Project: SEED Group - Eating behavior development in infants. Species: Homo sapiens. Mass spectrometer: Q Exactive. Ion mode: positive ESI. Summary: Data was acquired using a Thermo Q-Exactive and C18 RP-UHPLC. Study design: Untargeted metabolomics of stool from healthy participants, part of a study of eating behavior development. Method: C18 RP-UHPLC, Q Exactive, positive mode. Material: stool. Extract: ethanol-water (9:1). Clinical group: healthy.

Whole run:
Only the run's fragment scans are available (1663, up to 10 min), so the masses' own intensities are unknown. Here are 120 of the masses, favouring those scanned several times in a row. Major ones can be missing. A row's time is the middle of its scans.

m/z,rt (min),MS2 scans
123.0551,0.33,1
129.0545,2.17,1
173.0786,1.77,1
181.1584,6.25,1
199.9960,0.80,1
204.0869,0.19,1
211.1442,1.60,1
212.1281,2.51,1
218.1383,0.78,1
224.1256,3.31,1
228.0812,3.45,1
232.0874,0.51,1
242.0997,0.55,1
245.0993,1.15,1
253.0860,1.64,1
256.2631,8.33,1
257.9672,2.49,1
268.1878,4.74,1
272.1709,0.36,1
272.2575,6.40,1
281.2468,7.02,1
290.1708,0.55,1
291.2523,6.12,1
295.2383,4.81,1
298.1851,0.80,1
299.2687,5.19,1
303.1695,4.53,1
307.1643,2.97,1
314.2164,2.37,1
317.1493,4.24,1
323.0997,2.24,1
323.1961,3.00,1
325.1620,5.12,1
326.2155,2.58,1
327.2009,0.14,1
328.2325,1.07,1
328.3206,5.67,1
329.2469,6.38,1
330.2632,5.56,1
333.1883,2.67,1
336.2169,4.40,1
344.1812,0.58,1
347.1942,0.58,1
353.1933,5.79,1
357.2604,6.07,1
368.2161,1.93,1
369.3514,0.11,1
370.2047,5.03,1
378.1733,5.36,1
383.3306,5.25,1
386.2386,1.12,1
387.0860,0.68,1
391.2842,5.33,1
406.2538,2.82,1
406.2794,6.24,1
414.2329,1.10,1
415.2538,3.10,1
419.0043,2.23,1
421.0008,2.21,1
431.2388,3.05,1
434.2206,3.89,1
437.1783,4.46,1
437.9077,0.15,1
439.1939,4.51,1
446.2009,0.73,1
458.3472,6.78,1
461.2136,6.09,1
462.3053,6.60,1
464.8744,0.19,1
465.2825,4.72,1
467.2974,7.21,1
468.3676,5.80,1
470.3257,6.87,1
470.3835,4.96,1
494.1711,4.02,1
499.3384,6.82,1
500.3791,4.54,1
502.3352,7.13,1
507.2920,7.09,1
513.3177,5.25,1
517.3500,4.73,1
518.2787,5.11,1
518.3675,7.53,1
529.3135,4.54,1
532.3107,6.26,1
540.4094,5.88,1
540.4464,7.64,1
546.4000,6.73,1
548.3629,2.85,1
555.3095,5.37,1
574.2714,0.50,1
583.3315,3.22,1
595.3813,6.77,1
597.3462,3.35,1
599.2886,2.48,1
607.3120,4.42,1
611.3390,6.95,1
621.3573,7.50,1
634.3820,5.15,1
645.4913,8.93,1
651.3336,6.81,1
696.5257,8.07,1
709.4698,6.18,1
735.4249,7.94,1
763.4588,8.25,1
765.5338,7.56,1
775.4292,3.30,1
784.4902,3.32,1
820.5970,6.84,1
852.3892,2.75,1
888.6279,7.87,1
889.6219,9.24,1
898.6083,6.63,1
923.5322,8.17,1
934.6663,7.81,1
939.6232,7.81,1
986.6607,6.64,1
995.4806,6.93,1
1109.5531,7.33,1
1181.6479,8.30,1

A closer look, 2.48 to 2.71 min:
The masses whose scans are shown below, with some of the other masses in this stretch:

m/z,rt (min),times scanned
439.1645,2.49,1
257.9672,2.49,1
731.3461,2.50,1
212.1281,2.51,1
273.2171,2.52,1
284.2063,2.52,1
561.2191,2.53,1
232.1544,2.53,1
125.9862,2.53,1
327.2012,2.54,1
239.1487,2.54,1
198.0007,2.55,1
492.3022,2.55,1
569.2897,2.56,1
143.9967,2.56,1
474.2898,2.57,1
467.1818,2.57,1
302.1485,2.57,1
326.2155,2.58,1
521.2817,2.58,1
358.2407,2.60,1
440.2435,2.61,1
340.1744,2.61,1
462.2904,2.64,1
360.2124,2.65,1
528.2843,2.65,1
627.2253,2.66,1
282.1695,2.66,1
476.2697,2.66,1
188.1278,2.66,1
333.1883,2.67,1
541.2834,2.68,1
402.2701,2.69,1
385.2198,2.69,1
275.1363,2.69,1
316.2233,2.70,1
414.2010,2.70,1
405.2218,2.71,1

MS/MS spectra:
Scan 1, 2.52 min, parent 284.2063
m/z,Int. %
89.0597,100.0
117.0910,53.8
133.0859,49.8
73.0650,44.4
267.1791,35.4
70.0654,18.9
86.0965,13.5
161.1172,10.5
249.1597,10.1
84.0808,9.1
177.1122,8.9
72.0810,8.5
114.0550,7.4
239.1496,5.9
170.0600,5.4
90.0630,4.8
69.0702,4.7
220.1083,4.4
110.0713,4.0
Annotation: [M+NH4]+ of C12H26O6; best candidate, uncertain: 3,6,9,12,15-Pentaoxaheptadecan-1-ol, CCOCCOCCOCCOCCOCCO.
Chance of each structure for C12H26O6 [M+NH4]+: 3,6,9,12,15-Pentaoxaheptadecan-1-ol, CCOCCOCCOCCOCCOCCO, p=0.60; other, p=0.40
Peaks: 69.0702 = C5H9+; 73.0650 = C4H9O+; 89.0597 = C4H9O2+; 117.0910 = C6H13O2+; 239.1496 = C10H23O6+ loss of C2H7N; 267.1791 = C12H27O6+ loss of NH3

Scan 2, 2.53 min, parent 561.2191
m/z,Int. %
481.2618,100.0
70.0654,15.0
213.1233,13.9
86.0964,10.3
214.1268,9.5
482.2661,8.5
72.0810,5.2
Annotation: Neutral losses: SO3 to 481.2618. Small ions: 86.0964 C5H12N+, 72.0810 C4H10N+, 70.0654 C4H8N+. Formula: undetermined. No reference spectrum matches.

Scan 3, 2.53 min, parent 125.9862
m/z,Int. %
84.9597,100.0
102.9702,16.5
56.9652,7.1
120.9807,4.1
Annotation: Likely calcium adduct ion: CaC3H4NO2+.

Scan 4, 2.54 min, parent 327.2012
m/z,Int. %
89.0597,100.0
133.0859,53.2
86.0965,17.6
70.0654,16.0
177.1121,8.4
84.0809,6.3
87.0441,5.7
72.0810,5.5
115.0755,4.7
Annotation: Small ions: 89.0597 C4H9O2+, 87.0441 C4H7O2+, 86.0965 C5H12N+, 84.0809 C5H10N+, 72.0810 C4H10N+, 70.0654 C4H8N+. Candidate ion formulas, none certain: C15H27N4O4+, score 0.13. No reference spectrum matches.

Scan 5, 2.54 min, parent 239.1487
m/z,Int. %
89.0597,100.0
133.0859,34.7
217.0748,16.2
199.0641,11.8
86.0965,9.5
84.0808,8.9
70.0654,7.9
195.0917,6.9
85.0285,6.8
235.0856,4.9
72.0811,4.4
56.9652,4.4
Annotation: The ion is C10H23O6+. Class: Organooxygen compounds. Possibly formed in the source.
Peaks: 85.0285 = C4H5O2+; 89.0597 = C4H9O2+ loss of C6H14O4

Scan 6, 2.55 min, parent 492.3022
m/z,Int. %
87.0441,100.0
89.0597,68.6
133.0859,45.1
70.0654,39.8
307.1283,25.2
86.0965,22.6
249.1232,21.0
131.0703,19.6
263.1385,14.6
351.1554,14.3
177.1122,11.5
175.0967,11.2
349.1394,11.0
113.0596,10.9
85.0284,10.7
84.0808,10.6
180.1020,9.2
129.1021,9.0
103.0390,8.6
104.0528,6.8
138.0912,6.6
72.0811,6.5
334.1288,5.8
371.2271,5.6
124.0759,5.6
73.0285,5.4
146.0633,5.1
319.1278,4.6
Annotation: Ion formula probably C20H46NO12+. Class: Organooxygen compounds.
Peaks: 73.0285 = C3H5O2+; 85.0284 = C4H5O2+; 87.0441 = C4H7O2+; 89.0597 = C4H9O2+; 103.0390 = C4H7O3+; 113.0596 = C6H9O2+; 131.0703 = C6H11O3+; 175.0967 = C8H15O4+; 177.1122 = C8H17O4+; 180.1020 = C10H14NO2+; 371.2271 = C16H35O9+ loss of C4H11NO3

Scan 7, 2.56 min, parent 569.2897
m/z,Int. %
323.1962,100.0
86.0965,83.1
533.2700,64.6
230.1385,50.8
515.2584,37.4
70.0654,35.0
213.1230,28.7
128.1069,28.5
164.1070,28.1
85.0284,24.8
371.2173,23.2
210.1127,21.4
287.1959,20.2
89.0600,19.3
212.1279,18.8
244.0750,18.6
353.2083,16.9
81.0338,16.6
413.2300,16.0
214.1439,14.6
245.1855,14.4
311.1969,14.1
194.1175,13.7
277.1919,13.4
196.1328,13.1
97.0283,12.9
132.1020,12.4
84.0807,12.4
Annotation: Neutral losses: 2 H2O to 533.2700, 3 H2O to 515.2584, C12H20O10 to 245.1855. Small ions: 164.1070 C10H14NO+, 132.1020 C6H14NO2+, 128.1069 C7H14NO+, 97.0283 C5H5O2+, 89.0600 C4H9O2+, 86.0965 C5H12N+, 85.0284 C4H5O2+, 84.0807 C5H10N+, 81.0338 C5H5O+, 70.0654 C4H8N+. Candidate ion formulas, none certain: C28H45N2O8S+, score 0.09. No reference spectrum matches.

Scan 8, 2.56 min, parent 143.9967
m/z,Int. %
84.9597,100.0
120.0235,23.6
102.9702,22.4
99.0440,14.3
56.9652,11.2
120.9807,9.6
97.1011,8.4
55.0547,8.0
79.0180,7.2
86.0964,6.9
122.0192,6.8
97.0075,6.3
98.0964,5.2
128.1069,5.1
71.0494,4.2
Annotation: Small ions: 79.0180 C5H3O+. Formula: undetermined. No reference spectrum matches.

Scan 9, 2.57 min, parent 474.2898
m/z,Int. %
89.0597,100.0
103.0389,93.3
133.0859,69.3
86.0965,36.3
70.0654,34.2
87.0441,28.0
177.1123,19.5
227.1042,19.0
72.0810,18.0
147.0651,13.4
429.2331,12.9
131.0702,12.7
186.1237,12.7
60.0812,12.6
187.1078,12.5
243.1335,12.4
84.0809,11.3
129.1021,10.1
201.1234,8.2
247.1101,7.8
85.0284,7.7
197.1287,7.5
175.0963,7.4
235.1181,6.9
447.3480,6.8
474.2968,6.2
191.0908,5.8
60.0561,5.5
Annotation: The ion is C20H44NO11+.
Peaks: 85.0284 = C4H5O2+; 87.0441 = C4H7O2+; 89.0597 = C4H9O2+; 103.0389 = C4H7O3+; 131.0702 = C6H11O3+; 147.0651 = C6H11O4+; 175.0963 = C8H15O4+; 177.1123 = C8H17O4+; 191.0908 = C8H15O5+; 235.1181 = C10H19O6+; 429.2331 = C18H37O11+ loss of C2H7N

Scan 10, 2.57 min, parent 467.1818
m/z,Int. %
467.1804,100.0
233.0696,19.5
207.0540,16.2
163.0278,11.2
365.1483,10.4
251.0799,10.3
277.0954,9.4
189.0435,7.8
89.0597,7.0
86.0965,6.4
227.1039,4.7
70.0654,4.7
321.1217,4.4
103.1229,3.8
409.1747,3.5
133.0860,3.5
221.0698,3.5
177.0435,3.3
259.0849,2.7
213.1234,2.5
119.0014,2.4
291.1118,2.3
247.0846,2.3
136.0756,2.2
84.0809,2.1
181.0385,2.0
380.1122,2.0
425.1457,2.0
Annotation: Small ions: 136.0756 C8H10NO+, 103.1229 C5H15N2+, 89.0597 C4H9O2+, 86.0965 C5H12N+, 84.0809 C5H10N+, 70.0654 C4H8N+. Candidate ion formulas, none certain: C22H28FN2O8+, score 0.11. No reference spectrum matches.

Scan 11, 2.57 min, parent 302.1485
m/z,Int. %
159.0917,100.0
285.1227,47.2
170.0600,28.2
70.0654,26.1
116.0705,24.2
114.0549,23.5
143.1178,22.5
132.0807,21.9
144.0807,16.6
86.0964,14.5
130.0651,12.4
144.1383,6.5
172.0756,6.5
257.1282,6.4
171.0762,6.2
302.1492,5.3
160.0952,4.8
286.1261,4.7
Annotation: C16H19N3O3, [M+H]+: trp-pro or an isomer (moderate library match). NC(Cc1c[nH]c2ccccc12)C(=O)N1CCCC1C(=O)O. (Organic acids and derivatives / Carboxylic acids and derivatives).
Peaks: 132.0807 = C9H10N+ loss of C7H10N2O3; 144.0807 = C10H10N+ loss of C6H10N2O3; 159.0917 = C10H11N2+ loss of C6H9NO3; 170.0600 = C11H8NO+ loss of C5H12N2O2; 257.1282 = C15H17N2O2+ loss of CH3NO; 285.1227 = C16H17N2O3+ loss of NH3; 302.1492 = C16H20N3O3+ (precursor)

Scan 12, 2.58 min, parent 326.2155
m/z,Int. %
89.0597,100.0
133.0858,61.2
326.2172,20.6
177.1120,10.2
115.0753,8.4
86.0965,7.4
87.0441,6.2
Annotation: Likely formula C14H28O7 ([M+NH4]+, ion C14H32NO7+).
Chance of each structure: 21-Crown-7, C1COCCOCCOCCOCCOCCOCCO1 as [M+NH4]+, p=0.45; C=COCCOCCOCCOCCOCCOCCO as [M+NH4]+, p=0.12; 2-methyl-1,3,6,9,12,15,18-heptaoxacycloicosane, CC1OCCOCCOCCOCCOCCOCCO1 as [M+NH4]+, p=0.07; NCCOCCOCCOCCOCCOCCOCCO as [M+H]+, p=0.03; other, p=0.33
Peaks: 87.0441 = C4H7O2+; 89.0597 = C4H9O2+; 115.0753 = C6H11O2+; 177.1120 = C8H17O4+ loss of C6H15NO3; 326.2172 = C14H32NO7+ (precursor)

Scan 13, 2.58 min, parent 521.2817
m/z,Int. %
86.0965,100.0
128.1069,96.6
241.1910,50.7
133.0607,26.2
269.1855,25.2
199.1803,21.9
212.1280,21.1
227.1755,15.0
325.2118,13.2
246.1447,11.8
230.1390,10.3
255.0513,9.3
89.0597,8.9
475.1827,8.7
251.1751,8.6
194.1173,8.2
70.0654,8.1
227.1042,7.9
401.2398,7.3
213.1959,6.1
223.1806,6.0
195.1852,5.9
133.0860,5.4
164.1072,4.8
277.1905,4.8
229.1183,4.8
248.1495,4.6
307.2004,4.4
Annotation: Likely formula C22H40N4O10 ([M+H]+, ion C22H41N4O10+).
Peaks: 70.0654 = C4H8N+; 86.0965 = C5H12N+; 89.0597 = C4H9O2+; 128.1069 = C7H14NO+; 133.0607 = C4H9N2O3+; 164.1072 = C10H14NO+; 194.1173 = C11H16NO2+; 195.1852 = C12H23N2+; 199.1803 = C11H23N2O+; 212.1280 = C11H18NO3+; 213.1959 = C12H25N2O+; 223.1806 = C13H23N2O+; 227.1755 = C12H23N2O2+; 229.1183 = C10H17N2O4+; 230.1390 = C11H20NO4+; 241.1910 = C13H25N2O2+; 246.1447 = C10H20N3O4+; 248.1495 = C11H22NO5+; 251.1751 = C14H23N2O2+; 255.0513 = C12H7N4O3+; 269.1855 = C14H25N2O3+; 277.1905 = C16H25N2O2+; 307.2004 = C17H27N2O3+; 325.2118 = C17H29N2O4+ loss of C5H12N2O6

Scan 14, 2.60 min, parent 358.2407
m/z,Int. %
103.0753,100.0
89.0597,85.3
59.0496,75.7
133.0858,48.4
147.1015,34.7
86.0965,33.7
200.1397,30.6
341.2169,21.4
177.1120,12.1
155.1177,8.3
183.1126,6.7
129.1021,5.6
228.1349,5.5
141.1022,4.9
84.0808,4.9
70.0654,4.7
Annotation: The ion is C15H36NO8+.
Peaks: 59.0496 = C3H7O+; 89.0597 = C4H9O2+; 103.0753 = C5H11O2+; 147.1015 = C7H15O3+; 177.1120 = C8H17O4+; 341.2169 = C15H33O8+ loss of NH3

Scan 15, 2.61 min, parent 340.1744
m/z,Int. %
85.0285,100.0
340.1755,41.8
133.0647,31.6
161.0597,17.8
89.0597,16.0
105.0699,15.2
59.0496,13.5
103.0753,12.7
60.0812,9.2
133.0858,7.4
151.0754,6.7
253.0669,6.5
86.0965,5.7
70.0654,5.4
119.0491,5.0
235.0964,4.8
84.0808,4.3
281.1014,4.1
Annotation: The ion is C17H26NO6+. Class: Fatty Acyls.
Peaks: 59.0496 = C3H7O+; 60.0812 = C3H10N+; 70.0654 = C4H8N+; 84.0808 = C5H10N+; 85.0285 = C4H5O2+; 86.0965 = C5H12N+; 89.0597 = C4H9O2+; 103.0753 = C5H11O2+; 105.0699 = C8H9+; 119.0491 = C8H7O+; 133.0647 = C9H9O+; 151.0754 = C9H11O2+ loss of C8H15NO4; 161.0597 = C10H9O2+ loss of C7H17NO4; 235.0964 = C13H15O4+ loss of C4H11NO2; 281.1014 = C14H17O6+ loss of C3H9N; 340.1755 = C17H26NO6+ (precursor)

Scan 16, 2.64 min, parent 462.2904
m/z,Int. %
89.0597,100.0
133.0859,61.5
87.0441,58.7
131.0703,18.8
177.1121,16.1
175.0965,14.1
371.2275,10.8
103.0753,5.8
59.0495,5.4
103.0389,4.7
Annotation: [M+NH4]+ of C19H40O11; a weak lead is OCCOCCOCCOCCOCCOCCOCCOCCOCCOCO or something close to it.
Peaks: 59.0495 = C3H7O+; 87.0441 = C4H7O2+; 89.0597 = C4H9O2+; 103.0389 = C4H7O3+; 103.0753 = C5H11O2+; 131.0703 = C6H11O3+; 175.0965 = C8H15O4+; 177.1121 = C8H17O4+; 371.2275 = C16H35O9+ loss of C3H9NO2

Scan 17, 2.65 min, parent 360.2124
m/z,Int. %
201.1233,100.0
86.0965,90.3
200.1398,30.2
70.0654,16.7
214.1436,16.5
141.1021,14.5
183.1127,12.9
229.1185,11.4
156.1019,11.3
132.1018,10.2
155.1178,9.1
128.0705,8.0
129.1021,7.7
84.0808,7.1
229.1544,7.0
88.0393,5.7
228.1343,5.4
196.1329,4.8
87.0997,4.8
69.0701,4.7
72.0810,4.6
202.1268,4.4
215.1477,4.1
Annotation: Likely formula C16H29N3O6 ([M+H]+, ion C16H30N3O6+). Class: Polypeptides.
Chance of each structure for C16H29N3O6 [M+H]+: Asp-Ile-Ile, CCC(C)C(NC(=O)C(NC(=O)C(N)CC(=O)O)C(C)CC)C(=O)O, p=0.11; Asp-Leu-Ile, CCC(C)C(NC(=O)C(CC(C)C)NC(=O)C(N)CC(=O)O)C(=O)O, p=0.08; Asp-Leu-Leu, CC(C)CC(NC(=O)C(CC(C)C)NC(=O)C(N)CC(=O)O)C(=O)O, p=0.07; Asp-Ile-Leu, CCC(C)C(NC(=O)C(N)CC(=O)O)C(=O)NC(CC(C)C)C(=O)O, p=0.07; other, p=0.67
Peaks: 69.0701 = C5H9+; 70.0654 = C4H8N+; 72.0810 = C4H10N+; 84.0808 = C5H10N+; 86.0965 = C5H12N+; 88.0393 = C3H6NO2+; 128.0705 = C6H10NO2+; 129.1021 = C6H13N2O+; 132.1018 = C6H14NO2+; 141.1021 = C7H13N2O+; 155.1178 = C8H15N2O+; 156.1019 = C8H14NO2+; 183.1127 = C9H15N2O2+ loss of C7H15NO4; 196.1329 = C11H18NO2+ loss of C5H12N2O4; 200.1398 = C9H18N3O2+ loss of C7H12O4; 201.1233 = C9H17N2O3+ loss of C7H13NO3; 214.1436 = C11H20NO3+ loss of C5H10N2O3; 228.1343 = C10H18N3O3+ loss of C6H12O3; 229.1185 = C10H17N2O4+ loss of C6H13NO2; 229.1544 = C11H21N2O3+ loss of C5H9NO3

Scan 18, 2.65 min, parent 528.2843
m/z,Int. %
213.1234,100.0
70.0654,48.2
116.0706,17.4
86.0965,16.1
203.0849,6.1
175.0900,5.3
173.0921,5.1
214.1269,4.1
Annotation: The ion is C24H42N5O6S+. Class: Polypeptides.
Peaks: 70.0654 = C4H8N+; 86.0965 = C5H12N+; 116.0706 = C5H10NO2+; 173.0921 = C7H13N2O3+; 175.0900 = C7H15N2OS+; 213.1234 = C10H17N2O3+

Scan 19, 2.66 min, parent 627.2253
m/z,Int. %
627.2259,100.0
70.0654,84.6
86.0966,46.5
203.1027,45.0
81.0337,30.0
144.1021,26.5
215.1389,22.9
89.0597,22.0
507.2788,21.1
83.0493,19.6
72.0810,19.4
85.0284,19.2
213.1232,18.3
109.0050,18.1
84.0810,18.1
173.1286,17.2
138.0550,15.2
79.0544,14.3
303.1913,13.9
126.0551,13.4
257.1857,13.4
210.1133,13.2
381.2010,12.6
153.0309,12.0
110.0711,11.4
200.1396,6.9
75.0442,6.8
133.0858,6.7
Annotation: Small ions: 173.1286 C8H17N2O2+, 144.1021 C7H14NO2+, 138.0550 C7H8NO2+, 126.0551 C6H8NO2+, 110.0711 C5H8N3+, 89.0597 C4H9O2+, 86.0966 C5H12N+, 85.0284 C4H5O2+, 84.0810 C5H10N+, 83.0493 C5H7O+, 81.0337 C5H5O+, 79.0544 C6H7+, 75.0442 C3H7O2+, 72.0810 C4H10N+, 70.0654 C4H8N+. Candidate ion formulas, none certain: C24H39N2O17+, score 0.43. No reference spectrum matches.

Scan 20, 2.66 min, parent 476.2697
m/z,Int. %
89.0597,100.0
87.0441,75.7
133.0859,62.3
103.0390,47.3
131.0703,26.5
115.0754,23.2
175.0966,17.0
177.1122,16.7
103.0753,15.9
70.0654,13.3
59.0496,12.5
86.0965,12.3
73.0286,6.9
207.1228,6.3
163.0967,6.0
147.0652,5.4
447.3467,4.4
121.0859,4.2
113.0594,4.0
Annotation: Likely formula C19H38O12 ([M+NH4]+, ion C19H42NO12+). This scan alone may not settle the call.
Chance of each structure for C19H38O12 [M+NH4]+: OCCOCCOCCOCCOCCOCCOCCOC1OCC(O)C(O)C1O (in silico), p=0.10; other, p=0.90
Peaks: 59.0496 = C3H7O+; 73.0286 = C3H5O2+; 87.0441 = C4H7O2+; 89.0597 = C4H9O2+; 103.0390 = C4H7O3+; 103.0753 = C5H11O2+; 113.0594 = C6H9O2+; 115.0754 = C6H11O2+; 131.0703 = C6H11O3+; 147.0652 = C6H11O4+; 163.0967 = C7H15O4+; 175.0966 = C8H15O4+; 177.1122 = C8H17O4+; 207.1228 = C9H19O5+

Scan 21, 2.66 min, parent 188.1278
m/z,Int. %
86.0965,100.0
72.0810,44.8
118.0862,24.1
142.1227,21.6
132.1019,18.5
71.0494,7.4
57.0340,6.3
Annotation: Likely formula C9H17NO3 ([M+H]+, ion C9H18NO3+). Class: Carboxylic acids and derivatives.
Peaks: 57.0340 = C3H5O+ loss of C6H13NO2; 71.0494 = C4H7O+ loss of C5H11NO2; 72.0810 = C4H10N+ loss of C5H8O3; 86.0965 = C5H12N+ loss of C4H6O3; 118.0862 = C5H12NO2+ loss of C4H6O; 132.1019 = C6H14NO2+ loss of C3H4O; 142.1227 = C8H16NO+ loss of CH2O2

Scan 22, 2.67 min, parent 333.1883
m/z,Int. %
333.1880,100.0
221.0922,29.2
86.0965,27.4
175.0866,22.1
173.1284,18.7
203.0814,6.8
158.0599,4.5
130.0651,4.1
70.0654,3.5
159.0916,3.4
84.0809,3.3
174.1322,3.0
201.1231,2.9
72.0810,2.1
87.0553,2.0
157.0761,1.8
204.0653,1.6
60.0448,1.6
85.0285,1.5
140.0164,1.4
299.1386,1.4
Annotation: Small ions: 173.1284 C8H17N2O2+, 130.0651 C9H8N+, 87.0553 C3H7N2O+, 86.0965 C5H12N+, 85.0285 C4H5O2+, 84.0809 C5H10N+, 72.0810 C4H10N+, 70.0654 C4H8N+, 60.0448 C2H6NO+. Formula: undetermined. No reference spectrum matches.

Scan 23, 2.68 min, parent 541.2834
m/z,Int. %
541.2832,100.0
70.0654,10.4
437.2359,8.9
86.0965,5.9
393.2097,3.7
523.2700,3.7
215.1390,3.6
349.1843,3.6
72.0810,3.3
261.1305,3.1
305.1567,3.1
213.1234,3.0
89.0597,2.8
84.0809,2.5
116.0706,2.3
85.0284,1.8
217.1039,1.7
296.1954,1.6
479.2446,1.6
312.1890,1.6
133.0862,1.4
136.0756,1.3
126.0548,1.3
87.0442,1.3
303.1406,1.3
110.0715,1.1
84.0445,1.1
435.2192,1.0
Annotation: Small ions: 136.0756 C8H10NO+, 126.0548 C6H8NO2+, 116.0706 C5H10NO2+, 89.0597 C4H9O2+, 87.0442 C4H7O2+, 86.0965 C5H12N+, 85.0284 C4H5O2+, 84.0809 C5H10N+, 84.0445 C4H6NO+, 72.0810 C4H10N+, 70.0654 C4H8N+. Formula: undetermined. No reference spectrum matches.

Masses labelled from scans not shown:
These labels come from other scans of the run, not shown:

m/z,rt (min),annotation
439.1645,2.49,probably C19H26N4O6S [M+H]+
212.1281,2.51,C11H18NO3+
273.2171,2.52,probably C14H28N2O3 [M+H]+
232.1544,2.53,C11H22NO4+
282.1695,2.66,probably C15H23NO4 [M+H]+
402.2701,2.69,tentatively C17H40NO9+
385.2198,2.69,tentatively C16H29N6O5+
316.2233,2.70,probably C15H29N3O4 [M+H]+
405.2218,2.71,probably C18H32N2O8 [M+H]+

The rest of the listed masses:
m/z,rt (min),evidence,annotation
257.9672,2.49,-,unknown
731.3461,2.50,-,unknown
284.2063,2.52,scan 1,"tentatively 3,6,9,12,15-Pentaoxaheptadecan-1-ol, C12H26O6 [M+NH4]+, usually a lab contaminant"
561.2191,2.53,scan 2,unknown
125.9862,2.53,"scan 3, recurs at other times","probably a calcium adduct ion (perhaps background, or a peak's tail)"
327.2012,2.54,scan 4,unknown
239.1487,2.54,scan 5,C10H23O6+
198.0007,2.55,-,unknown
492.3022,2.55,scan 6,tentatively C20H46NO12+
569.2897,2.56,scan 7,unknown
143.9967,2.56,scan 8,unknown
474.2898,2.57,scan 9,C20H44NO11+
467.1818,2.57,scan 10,unknown
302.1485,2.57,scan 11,"tentatively trp-pro or an isomer, C16H19N3O3 [M+H]+"
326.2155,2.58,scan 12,probably C14H28O7 [M+NH4]+
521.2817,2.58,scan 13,probably C22H40N4O10 [M+H]+
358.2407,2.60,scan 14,C15H36NO8+
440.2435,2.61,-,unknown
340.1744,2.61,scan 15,C17H26NO6+
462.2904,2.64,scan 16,"tentatively OCCOCCOCCOCCOCCOCCOCCOCCOCCOCO or an isomer, C19H40O11 [M+NH4]+, usually a lab contaminant"
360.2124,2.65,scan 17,probably C16H29N3O6 [M+H]+
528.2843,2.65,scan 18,C24H42N5O6S+
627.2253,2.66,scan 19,unknown
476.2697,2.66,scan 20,probably C19H38O12 [M+NH4]+
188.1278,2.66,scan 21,probably C9H17NO3 [M+H]+
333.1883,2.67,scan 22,unknown
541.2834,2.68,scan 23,unknown
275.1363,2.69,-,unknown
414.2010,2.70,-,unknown